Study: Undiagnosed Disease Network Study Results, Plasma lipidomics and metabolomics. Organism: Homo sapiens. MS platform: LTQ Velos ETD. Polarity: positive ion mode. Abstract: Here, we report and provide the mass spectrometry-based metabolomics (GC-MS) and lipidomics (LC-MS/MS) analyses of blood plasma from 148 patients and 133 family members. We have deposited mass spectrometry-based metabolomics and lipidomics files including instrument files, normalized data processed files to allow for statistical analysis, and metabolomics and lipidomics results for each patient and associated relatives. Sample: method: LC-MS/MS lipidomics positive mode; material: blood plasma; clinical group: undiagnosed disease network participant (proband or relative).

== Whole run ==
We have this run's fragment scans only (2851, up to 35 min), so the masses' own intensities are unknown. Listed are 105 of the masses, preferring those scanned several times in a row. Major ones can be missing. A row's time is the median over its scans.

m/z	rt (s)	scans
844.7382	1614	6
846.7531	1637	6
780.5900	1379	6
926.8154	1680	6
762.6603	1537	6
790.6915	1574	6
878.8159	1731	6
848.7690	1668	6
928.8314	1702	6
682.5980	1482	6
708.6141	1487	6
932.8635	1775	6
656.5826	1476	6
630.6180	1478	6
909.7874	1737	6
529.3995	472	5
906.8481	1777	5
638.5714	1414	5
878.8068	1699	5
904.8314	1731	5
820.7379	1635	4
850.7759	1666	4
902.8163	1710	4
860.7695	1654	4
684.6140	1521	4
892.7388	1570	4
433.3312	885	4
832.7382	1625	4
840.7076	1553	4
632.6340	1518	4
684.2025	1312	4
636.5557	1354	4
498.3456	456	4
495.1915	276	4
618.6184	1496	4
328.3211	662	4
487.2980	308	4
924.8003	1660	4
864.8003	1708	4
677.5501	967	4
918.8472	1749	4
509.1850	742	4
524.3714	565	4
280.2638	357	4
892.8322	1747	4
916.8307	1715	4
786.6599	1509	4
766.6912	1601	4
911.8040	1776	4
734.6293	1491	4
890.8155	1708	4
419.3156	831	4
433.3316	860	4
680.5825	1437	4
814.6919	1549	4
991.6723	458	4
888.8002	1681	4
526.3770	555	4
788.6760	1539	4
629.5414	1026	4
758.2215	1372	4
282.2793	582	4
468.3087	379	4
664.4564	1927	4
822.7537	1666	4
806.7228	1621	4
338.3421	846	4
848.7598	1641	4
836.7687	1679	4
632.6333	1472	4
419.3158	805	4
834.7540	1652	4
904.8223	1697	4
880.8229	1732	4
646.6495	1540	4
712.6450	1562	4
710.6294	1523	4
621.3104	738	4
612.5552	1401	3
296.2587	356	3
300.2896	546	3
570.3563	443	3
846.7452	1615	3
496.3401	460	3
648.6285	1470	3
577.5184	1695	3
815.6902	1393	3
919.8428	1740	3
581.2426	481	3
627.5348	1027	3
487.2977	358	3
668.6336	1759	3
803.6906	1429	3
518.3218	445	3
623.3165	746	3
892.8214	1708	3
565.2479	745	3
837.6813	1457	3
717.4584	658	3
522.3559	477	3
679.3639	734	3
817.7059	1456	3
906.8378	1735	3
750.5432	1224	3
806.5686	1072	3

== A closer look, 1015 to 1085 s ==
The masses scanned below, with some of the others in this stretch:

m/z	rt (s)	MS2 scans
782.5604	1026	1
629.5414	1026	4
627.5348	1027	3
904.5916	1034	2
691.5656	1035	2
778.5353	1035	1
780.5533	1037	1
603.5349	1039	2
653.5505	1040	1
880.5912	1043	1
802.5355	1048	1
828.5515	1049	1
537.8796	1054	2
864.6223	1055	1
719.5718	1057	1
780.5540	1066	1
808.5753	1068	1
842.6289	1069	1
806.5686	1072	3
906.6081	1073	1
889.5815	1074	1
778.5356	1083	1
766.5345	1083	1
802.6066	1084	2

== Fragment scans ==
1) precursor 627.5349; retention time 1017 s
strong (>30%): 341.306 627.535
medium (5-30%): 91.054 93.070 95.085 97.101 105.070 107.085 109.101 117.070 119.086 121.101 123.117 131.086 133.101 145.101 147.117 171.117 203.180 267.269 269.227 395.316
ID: Peaks explained: 341.306 C21H41O3+, 203.180 C15H23+, 119.086 C9H11+, 95.085 C7H11+. Composition C41H71O4+; not identified further. Confidence 0.96. Likely class: Glycerolipids.

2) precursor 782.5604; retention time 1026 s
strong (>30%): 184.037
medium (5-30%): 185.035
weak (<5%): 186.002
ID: Tentatively the lipid PC 36:5 (C44H78NO8P, [M+H]+). What was isolated is the M+2 isotope of that ion. Confidence 0.66.

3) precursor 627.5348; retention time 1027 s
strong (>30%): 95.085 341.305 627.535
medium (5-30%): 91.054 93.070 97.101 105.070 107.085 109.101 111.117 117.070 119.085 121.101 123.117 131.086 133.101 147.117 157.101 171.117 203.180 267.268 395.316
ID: Assigned product ions: 341.305 C21H41O3+, 95.085 C7H11+. Composition C41H71O4+; not identified further. Confidence 0.96. Likely class: Glycerolipids.

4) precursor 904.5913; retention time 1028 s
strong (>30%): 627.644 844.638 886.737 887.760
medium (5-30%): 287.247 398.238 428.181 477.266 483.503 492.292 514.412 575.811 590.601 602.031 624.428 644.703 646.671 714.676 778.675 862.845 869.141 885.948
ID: Fragment formulas: 627.644 C44H83O+, 398.238 C17H36NO9+. Best ion formula, uncertain: C47H87NO13P+. Some main peaks are unassigned, so the spectrum may be mixed.

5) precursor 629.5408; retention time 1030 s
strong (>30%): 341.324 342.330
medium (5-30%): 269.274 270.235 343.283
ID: Best ion formula, uncertain: C41H71O4+.

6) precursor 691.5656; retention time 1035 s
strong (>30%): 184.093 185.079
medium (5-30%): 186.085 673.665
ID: Reads as inorganic or metal-containing ion. A better scan would help confirm this. Confidence 0.78.

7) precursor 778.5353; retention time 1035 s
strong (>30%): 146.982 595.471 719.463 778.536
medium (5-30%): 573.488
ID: Precursor loses C3H9N to 719.463. Best ion formula, uncertain: C42H78NNaO8P+. Confidence 0.51. Likely class: Glycerophospholipids.

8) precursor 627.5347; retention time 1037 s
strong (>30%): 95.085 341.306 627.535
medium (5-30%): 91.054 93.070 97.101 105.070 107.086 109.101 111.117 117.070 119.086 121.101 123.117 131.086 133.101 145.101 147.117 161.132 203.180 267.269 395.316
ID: Assigned product ions: 341.306 C21H41O3+, 119.086 C9H11+, 109.101 C8H13+, 95.085 C7H11+. Best ion formula, uncertain: C41H71O4+.

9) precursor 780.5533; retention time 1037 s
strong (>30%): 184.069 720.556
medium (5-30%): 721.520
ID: Best ion formula, uncertain: C44H79NO8P+. Some main peaks are unassigned, so the spectrum may be mixed.

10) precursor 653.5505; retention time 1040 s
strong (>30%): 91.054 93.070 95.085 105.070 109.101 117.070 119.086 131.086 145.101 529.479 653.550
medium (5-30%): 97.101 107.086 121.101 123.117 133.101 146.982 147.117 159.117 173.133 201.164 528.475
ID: Fragments: 131.086 C10H11+, 109.101 C8H13+, 105.070 C8H9+, 95.085 C7H11+, 93.070 C7H9+, 91.054 C7H7+. Composition C43H73O4+; not identified further. Confidence 0.98. Likely class: Glycerolipids.

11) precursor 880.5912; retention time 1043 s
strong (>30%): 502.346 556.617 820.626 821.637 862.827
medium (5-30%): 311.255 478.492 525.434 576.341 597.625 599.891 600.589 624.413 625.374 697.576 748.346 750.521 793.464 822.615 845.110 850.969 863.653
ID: Best ion formula, uncertain: C45H87NO13P+.

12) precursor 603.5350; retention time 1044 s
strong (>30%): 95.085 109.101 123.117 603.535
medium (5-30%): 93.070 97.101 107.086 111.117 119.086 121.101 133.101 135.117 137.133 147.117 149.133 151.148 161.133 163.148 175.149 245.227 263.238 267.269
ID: Likely formula C39H72O5 ([M+H-H2O]+, ion C39H71O4+). Confidence 0.92. Likely class: Glycerolipids.

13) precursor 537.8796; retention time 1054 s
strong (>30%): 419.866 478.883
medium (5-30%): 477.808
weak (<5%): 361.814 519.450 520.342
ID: Reads as inorganic or metal-containing ion. Confidence 0.80.

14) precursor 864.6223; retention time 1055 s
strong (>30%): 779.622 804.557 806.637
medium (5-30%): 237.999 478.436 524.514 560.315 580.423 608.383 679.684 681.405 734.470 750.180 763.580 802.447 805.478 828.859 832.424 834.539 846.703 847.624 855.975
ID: Best ion formula, uncertain: C46H90NO11S+. A better scan would help confirm this. Confidence 0.73.

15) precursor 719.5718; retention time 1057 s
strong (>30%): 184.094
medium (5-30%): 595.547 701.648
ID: Best ion formula, uncertain: C39H80N2O7P+. A better scan would help confirm this.

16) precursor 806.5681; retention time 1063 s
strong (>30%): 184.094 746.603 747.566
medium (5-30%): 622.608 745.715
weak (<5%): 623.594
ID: Best ion formula, uncertain: C46H81NO8P+.

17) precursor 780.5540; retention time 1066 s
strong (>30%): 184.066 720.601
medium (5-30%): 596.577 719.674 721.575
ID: Best ion formula, uncertain: C44H79NO8P+. A better scan would help confirm this.

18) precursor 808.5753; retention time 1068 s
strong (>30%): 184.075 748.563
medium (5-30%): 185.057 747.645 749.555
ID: Tentatively the lipid PC 38:6 (C46H80NO8P, [M+H]+). What was isolated is the M+2 isotope of that ion. Confidence 0.59.

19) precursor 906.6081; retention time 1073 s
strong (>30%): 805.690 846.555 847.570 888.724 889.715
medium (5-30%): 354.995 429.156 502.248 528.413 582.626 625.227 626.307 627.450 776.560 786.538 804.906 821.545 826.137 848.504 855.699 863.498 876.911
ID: Best ion formula, uncertain: C47H89NO13P+. Another ion of the same compound would help confirm this.

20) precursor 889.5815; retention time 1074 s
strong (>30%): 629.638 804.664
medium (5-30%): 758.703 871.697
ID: Best ion formula, uncertain: C47H86O13P+. Another ion of the same compound would help confirm this. Some main peaks are unassigned, so the spectrum may be mixed.

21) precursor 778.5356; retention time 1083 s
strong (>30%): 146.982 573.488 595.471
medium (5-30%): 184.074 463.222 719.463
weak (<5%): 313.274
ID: Precursor loses C3H9N to 719.463. Best ion formula, uncertain: C42H78NNaO8P+. Confidence 0.51. Likely class: Glycerophospholipids.

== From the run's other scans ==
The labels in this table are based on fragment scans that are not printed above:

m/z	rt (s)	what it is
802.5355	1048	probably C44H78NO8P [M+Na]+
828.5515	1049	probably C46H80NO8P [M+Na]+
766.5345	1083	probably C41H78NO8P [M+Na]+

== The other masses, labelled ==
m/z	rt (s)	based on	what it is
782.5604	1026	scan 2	perhaps an isotope peak of C44H79NO8P+
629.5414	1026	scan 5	perhaps an isotope peak of C41H71O4+
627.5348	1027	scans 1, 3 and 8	C41H71O4+
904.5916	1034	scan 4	tentatively C47H87NO13P+ (the spectrum may be mixed)
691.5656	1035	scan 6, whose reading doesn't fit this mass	unassigned
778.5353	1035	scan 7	tentatively C42H78NNaO8P+
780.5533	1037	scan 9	tentatively C44H79NO8P+ (the spectrum may be mixed)
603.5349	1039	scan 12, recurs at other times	probably C39H72O5 [M+H-H2O]+ (perhaps background, or a peak's tail)
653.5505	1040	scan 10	C43H73O4+
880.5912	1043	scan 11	tentatively C45H87NO13P+
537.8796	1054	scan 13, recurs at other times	probably an inorganic or metal-containing ion (perhaps background, or a peak's tail)
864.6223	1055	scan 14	tentatively C46H90NO11S+
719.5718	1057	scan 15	tentatively C39H80N2O7P+
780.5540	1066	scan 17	tentatively C44H79NO8P+
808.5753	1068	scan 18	perhaps an isotope peak of C46H81NO8P+
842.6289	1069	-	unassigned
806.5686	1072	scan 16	tentatively C46H81NO8P+
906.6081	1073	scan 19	tentatively C47H89NO13P+
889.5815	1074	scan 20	tentatively C47H86O13P+ (the spectrum may be mixed)
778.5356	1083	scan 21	tentatively C42H78NNaO8P+
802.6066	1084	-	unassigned